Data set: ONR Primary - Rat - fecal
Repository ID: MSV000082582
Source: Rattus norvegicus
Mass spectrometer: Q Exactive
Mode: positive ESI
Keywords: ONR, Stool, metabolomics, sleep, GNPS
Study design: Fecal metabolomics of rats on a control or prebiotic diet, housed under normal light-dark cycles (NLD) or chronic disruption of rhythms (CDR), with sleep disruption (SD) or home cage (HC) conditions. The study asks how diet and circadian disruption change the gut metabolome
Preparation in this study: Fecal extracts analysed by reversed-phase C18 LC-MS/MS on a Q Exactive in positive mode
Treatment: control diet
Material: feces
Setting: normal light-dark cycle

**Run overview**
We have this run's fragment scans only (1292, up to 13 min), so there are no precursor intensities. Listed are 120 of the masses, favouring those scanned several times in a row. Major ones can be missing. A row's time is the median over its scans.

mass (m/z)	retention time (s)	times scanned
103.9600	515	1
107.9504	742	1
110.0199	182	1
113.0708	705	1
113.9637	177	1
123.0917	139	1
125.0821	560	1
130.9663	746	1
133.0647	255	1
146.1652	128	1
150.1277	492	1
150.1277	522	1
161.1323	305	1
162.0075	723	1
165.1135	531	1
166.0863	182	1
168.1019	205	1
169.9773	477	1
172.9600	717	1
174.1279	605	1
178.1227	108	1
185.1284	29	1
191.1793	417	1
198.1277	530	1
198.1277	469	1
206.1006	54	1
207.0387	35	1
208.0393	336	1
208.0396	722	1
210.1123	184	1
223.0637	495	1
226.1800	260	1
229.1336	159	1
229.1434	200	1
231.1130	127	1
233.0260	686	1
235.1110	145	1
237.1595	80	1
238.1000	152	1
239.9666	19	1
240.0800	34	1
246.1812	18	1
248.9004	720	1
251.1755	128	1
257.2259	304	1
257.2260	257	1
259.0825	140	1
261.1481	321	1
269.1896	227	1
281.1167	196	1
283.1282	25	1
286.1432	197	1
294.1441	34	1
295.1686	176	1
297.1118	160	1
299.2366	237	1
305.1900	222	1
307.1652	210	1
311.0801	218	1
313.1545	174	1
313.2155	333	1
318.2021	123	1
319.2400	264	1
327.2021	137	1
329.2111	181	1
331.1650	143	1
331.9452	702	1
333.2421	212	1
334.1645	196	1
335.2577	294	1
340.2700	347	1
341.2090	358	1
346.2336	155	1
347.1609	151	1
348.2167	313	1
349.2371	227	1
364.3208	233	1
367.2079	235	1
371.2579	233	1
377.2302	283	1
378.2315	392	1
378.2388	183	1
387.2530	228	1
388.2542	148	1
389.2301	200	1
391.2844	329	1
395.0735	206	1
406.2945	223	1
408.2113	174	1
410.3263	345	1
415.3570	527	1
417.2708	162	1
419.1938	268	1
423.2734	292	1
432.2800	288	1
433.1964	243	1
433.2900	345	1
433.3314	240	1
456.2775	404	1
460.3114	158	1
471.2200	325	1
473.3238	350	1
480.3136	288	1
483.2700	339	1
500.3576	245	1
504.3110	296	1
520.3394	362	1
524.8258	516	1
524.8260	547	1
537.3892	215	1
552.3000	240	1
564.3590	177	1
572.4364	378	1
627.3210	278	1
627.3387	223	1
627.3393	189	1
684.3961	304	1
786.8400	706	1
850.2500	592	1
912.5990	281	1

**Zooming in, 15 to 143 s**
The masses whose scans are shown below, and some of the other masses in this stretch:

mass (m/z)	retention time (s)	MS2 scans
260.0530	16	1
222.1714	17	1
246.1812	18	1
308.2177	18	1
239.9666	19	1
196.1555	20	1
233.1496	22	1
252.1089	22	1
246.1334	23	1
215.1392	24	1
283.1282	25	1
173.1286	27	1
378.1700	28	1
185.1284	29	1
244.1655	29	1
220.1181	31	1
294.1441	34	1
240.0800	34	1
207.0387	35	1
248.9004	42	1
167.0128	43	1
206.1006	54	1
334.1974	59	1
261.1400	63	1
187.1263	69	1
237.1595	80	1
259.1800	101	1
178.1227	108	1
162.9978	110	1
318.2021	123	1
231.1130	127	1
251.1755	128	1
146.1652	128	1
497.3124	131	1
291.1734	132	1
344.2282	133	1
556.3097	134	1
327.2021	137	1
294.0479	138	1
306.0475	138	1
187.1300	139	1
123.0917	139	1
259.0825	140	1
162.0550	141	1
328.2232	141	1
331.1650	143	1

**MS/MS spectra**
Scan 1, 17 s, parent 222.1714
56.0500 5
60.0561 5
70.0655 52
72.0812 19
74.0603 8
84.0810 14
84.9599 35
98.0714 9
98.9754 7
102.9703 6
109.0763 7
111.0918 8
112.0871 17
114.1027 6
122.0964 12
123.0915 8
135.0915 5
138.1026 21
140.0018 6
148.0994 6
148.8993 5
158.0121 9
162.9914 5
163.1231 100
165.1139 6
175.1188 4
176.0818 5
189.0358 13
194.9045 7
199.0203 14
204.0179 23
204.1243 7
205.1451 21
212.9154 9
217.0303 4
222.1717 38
Ion formula C11H20N5+; adduct and structure open.
Fragment ions:
  m/z 56.0500 C3H6N+
  m/z 70.0655 C4H8N+
  m/z 72.0812 C4H10N+
  m/z 84.0810 C5H10N+
  m/z 98.0714 C4H8N3+
  m/z 109.0763 C6H9N2+
  m/z 111.0918 C6H11N2+
  m/z 112.0871 C5H10N3+
  m/z 114.1027 C5H12N3+
  m/z 122.0964 C8H12N+
  m/z 123.0915 C7H11N2+ loss of C4H9N3
  m/z 135.0915 C8H11N2+ loss of C3H9N3
  m/z 138.1026 C7H12N3+ loss of C4H8N2
  m/z 163.1231 C10H15N2+ loss of CH5N3
  m/z 165.1139 C8H13N4+ loss of C3H7N
  m/z 205.1451 C11H17N4+ loss of NH3
  m/z 222.1717 precursor

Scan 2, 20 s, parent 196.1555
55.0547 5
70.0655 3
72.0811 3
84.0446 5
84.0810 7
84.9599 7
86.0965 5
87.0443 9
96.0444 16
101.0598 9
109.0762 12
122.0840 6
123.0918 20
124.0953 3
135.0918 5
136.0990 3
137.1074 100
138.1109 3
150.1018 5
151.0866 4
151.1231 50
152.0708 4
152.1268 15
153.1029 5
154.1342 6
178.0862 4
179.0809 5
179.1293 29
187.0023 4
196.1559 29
C9H18N5+; most likely C9H17N5 as [M+H]+. No structure assigned.
Fragment ions:
  m/z 55.0547 C4H7+
  m/z 84.0810 C5H10N+
  m/z 86.0965 C5H12N+
  m/z 109.0762 C6H9N2+ loss of C3H9N3
  m/z 123.0918 C7H11N2+ loss of C2H7N3
  m/z 135.0918 C8H11N2+ loss of CH7N3
  m/z 137.1074 C8H13N2+ loss of CH5N3
  m/z 150.1018 C8H12N3+ loss of CH6N2
  m/z 154.1342 C8H16N3+ loss of CH2N2
  m/z 179.1293 C9H15N4+ loss of NH3
  m/z 196.1559 precursor

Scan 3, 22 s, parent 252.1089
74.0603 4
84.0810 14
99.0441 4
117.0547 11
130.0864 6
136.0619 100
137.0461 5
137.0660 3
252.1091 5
[M+H]+ of C10H13N5O3. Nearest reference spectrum Deoxyadenosine, Nc1ncnc2c1ncn2C1CC(O)C(CO)O1; the fit is partial, so an isomer is as likely.
Fragment ions:
  m/z 99.0441 C5H7O2+
  m/z 117.0547 C5H9O3+
  m/z 136.0619 C5H6N5+
  m/z 252.1091 precursor

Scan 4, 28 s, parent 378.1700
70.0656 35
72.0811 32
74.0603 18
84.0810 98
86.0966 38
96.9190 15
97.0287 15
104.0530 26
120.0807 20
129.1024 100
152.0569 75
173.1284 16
Fragments with one fitting formula: 129.1024 C6H13N2O+, 120.0807 C8H10N+, 97.0287 C5H5O2+, 86.0966 C5H12N+, 84.0810 C5H10N+, 74.0603 C3H8NO+, 72.0811 C4H10N+, 70.0656 C4H8N+.

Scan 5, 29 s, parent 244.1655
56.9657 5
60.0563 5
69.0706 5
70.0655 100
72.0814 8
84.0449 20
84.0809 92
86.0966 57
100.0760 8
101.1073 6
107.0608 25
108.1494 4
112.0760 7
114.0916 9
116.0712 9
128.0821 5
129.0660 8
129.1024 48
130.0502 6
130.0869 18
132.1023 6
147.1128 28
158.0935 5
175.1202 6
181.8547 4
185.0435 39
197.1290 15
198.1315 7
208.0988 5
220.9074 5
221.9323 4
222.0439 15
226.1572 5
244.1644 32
C11H22N3O3+; most likely C11H21N3O3 as [M+H]+. No structure assigned. Class: Carboxylic acids and derivatives.
Fragment ions:
  m/z 69.0706 C5H9+
  m/z 70.0655 C4H8N+
  m/z 72.0814 C4H10N+
  m/z 84.0449 C4H6NO+
  m/z 84.0809 C5H10N+
  m/z 86.0966 C5H12N+
  m/z 100.0760 C5H10NO+
  m/z 101.1073 C5H13N2+
  m/z 107.0608 C6H7N2+
  m/z 112.0760 C6H10NO+
  m/z 114.0916 C6H12NO+
  m/z 116.0712 C5H10NO2+
  m/z 128.0821 C5H10N3O+
  m/z 129.0660 C5H9N2O2+
  m/z 129.1024 C6H13N2O+
  m/z 130.0502 C5H8NO3+
  m/z 130.0869 C6H12NO2+
  m/z 132.1023 C6H14NO2+
  m/z 147.1128 C6H15N2O2+ loss of C5H7NO
  m/z 197.1290 C10H17N2O2+ loss of CH5NO
  m/z 244.1644 precursor
Possible structures for C11H21N3O3 [M+H]+ (probability):
  prolyllysine, NCCCCC(NC(=O)C1CCCN1)C(=O)O, p=0.27
  Lysylproline, NCCCCC(N)C(=O)N1CCCC1C(=O)O, p=0.03
  not listed, p=0.70

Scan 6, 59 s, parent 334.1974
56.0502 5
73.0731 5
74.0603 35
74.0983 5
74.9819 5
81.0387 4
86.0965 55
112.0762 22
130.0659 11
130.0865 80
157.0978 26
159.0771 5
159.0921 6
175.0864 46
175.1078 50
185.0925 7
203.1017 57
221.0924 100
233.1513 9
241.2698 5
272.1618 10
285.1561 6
C14H28N3O6+; most likely C14H27N3O6 as [M+H]+. No structure assigned.
Fragment ions:
  m/z 56.0502 C3H6N+
  m/z 74.0603 C3H8NO+
  m/z 86.0965 C5H12N+
  m/z 112.0762 C6H10NO+
  m/z 130.0659 C9H8N+
  m/z 130.0865 C6H12NO2+
  m/z 157.0978 C7H13N2O2+
  m/z 159.0771 C6H11N2O3+
  m/z 159.0921 C10H11N2+
  m/z 175.0864 C10H11N2O+
  m/z 175.1078 C7H15N2O3+
  m/z 185.0925 C8H13N2O3+
  m/z 221.0924 C11H13N2O3+

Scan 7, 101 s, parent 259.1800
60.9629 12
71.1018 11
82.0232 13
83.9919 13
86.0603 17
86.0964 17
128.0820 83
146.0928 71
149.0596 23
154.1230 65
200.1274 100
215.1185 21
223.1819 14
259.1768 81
Fragments with one fitting formula: 154.1230 C9H16NO+, 86.0964 C5H12N+, 86.0603 C4H8NO+.

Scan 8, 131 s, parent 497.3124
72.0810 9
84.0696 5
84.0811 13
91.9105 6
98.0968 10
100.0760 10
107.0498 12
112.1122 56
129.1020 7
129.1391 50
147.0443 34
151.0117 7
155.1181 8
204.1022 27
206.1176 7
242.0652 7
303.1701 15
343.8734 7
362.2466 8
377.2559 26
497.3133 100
C28H41N4O4+; most likely C28H40N4O4 as [M+H]+. No structure assigned.
Fragment ions:
  m/z 72.0810 C4H10N+
  m/z 84.0811 C5H10N+
  m/z 98.0968 C6H12N+
  m/z 100.0760 C5H10NO+
  m/z 107.0498 C7H7O+
  m/z 112.1122 C7H14N+
  m/z 129.1020 C6H13N2O+
  m/z 129.1391 C7H17N2+
  m/z 147.0443 C9H7O2+
  m/z 155.1181 C8H15N2O+
  m/z 204.1022 C12H14NO2+
  m/z 206.1176 C12H16NO2+
  m/z 303.1701 C17H23N2O3+
  m/z 377.2559 C20H33N4O3+
  m/z 497.3133 precursor
Possible structures for C28H40N4O4 [M+H]+ (probability):
  O=C1CC(c2ccc(O)cc2)NCCCNCCCCN(C(=O)CCc2ccc(O)cc2)CCCN1 (in silico), p=0.20
  not listed, p=0.80

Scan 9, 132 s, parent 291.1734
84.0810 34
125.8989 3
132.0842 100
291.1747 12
C13H27N2O3S+; most likely C13H26N2O3S as [M+H]+. No structure assigned. Class: Carboxylic acids and derivatives.
Fragment ions:
  m/z 84.0810 C5H10N+
  m/z 132.0842 C6H14NS+
  m/z 291.1747 precursor

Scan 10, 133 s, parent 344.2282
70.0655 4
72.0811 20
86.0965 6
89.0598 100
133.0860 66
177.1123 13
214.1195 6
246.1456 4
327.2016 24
C14H30O8, seen as [M+NH4]+; assigned to heptaethylene glycol, OCCOCCOCCOCCOCCOCCOCCO. Class: Organooxygen compounds.
Fragment ions:
  m/z 89.0598 C4H9O2+
  m/z 133.0860 C6H13O3+
  m/z 177.1123 C8H17O4+
  m/z 327.2016 C14H31O8+ loss of NH3
Possible structures for C14H30O8 [M+NH4]+ (probability):
  heptaethylene glycol, OCCOCCOCCOCCOCCOCCOCCO, p=0.94
  not listed, p=0.06

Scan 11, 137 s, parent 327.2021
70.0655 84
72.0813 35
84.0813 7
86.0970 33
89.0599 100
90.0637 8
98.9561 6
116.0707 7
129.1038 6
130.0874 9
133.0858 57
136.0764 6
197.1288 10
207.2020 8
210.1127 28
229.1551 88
Appears at about the same time as scan 10, and together they fit one molecule, C14H30O8, as [M+NH4]+ there and [M+H]+ here. From this scan alone: Candidate ion formulas, none certain: C15H27N4O4+ 0.73. Top candidate: [M+H]+ of C15H26N4O4. Assuming C15H27N4O4+: assigned ions: 229.1551 C11H21N2O3+, 210.1127 C11H16NO3+, 197.1288 C10H17N2O2+, 136.0764 C8H10NO+, 116.0707 C5H10NO2+, 86.0970 C5H12N+, 84.0813 C5H10N+, 72.0813 C4H10N+, 70.0655 C4H8N+.

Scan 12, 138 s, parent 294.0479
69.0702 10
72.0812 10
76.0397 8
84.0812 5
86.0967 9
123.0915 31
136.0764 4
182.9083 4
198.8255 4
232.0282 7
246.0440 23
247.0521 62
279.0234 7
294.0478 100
Best ion formula, uncertain: C11H12N5OS2+. This scan alone may not settle the call.
Fragment ions:
  m/z 69.0702 C5H9+
  m/z 136.0764 C8H10NO+
  m/z 232.0282 C9H6N5OS+ loss of C2H6S
  m/z 246.0440 C10H8N5OS+ loss of CH4S
  m/z 247.0521 C10H9N5OS+•
  m/z 279.0234 C10H9N5OS2+•
  m/z 294.0478 precursor
Possible structures for C11H11N5OS2 [M+H]+ (probability):
  CSc1csc(Cc2nc3nc(N)[nH]c(=O)c3[nH]2)c1, p=0.24
  not listed, p=0.76

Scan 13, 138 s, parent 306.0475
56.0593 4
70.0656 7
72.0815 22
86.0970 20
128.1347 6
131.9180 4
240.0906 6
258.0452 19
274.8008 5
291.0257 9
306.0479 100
Candidate ion formulas, none certain: C13H18Cl2NOS+ 0.15. Neutral losses: CH4S to 258.0452. Fragments with one fitting formula: 86.0970 C5H12N+, 72.0815 C4H10N+, 70.0656 C4H8N+.

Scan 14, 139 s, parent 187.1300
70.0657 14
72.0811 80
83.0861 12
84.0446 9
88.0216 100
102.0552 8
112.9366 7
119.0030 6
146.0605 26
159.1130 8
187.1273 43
Fragments with one fitting formula: 159.1130 C7H15N2O2+.

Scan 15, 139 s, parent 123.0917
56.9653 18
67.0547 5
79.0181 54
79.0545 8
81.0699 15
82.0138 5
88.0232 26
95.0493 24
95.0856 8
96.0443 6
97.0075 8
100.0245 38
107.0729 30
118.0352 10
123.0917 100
Best ion formula, uncertain: C7H11N2+. This scan alone may not settle the call.

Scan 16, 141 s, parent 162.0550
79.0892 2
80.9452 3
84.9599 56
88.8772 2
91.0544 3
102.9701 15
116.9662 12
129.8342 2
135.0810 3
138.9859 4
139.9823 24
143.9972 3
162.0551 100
Probably not a sample metabolite as such: magnesium adduct ion, MgC3H12N3OS+.

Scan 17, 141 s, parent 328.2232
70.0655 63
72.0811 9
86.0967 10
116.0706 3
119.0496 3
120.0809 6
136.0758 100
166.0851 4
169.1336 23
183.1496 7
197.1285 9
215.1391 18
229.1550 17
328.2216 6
[M+H]+ of C16H29N3O4; a weak lead is Ile-Pro-Val, CCC(C)C(N)C(=O)N1CCCC1C(=O)NC(C(=O)O)C(C)C or something close to it.
Fragment ions:
  m/z 70.0655 C4H8N+
  m/z 72.0811 C4H10N+
  m/z 86.0967 C5H12N+
  m/z 120.0809 C8H10N+
  m/z 136.0758 C8H10NO+
  m/z 169.1336 C9H17N2O+
  m/z 183.1496 C10H19N2O+
  m/z 197.1285 C10H17N2O2+
  m/z 215.1391 C10H19N2O3+
  m/z 229.1550 C11H21N2O3+ loss of C5H9NO
  m/z 328.2216 precursor

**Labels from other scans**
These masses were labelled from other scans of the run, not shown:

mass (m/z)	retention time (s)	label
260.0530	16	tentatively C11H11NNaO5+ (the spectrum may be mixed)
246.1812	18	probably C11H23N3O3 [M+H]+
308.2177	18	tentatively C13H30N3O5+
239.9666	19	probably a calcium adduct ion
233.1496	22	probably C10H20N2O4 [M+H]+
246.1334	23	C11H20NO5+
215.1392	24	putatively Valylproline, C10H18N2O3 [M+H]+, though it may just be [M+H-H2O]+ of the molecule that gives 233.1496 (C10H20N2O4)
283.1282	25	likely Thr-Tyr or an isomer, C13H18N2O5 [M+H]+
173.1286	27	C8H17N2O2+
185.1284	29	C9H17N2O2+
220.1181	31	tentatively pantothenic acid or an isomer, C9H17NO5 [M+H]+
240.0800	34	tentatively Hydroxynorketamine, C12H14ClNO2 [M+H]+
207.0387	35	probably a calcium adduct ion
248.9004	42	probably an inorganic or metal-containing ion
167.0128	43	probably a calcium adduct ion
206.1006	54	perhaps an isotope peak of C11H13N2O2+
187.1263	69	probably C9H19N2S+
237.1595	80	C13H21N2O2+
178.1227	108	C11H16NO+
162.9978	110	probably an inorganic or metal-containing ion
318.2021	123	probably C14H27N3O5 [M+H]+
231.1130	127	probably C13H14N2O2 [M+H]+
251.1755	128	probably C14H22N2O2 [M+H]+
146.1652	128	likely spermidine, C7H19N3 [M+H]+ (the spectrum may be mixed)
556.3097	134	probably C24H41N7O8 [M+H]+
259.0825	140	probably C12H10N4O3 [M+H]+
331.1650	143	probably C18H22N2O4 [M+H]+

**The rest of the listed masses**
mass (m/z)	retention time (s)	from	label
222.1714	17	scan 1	C11H20N5+
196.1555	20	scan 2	probably C9H17N5 [M+H]+
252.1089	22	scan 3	tentatively Deoxyadenosine or an isomer, C10H13N5O3 [M+H]+
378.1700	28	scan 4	unknown
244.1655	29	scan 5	probably C11H21N3O3 [M+H]+
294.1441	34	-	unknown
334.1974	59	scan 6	probably C14H27N3O6 [M+H]+
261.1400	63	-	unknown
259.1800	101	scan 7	unknown
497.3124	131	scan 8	probably C28H40N4O4 [M+H]+
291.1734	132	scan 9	probably C13H26N2O3S [M+H]+
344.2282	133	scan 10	heptaethylene glycol, C14H30O8 [M+NH4]+, usually a lab contaminant
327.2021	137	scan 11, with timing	probably [M+H]+ of the molecule that gives 344.2282 (heptaethylene glycol), usually a lab contaminant
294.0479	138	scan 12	tentatively C11H12N5OS2+
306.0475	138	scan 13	unknown
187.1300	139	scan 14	unknown
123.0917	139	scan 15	tentatively C7H11N2+
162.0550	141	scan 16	probably a magnesium adduct ion
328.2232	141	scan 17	tentatively Ile-Pro-Val or an isomer, C16H29N3O4 [M+H]+

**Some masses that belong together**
- At 133 s, 2 masses probably come from one molecule, heptaethylene glycol (C14H30O8), usually a lab contaminant: 344.2282 [M+NH4]+ and 327.2021 [M+H]+.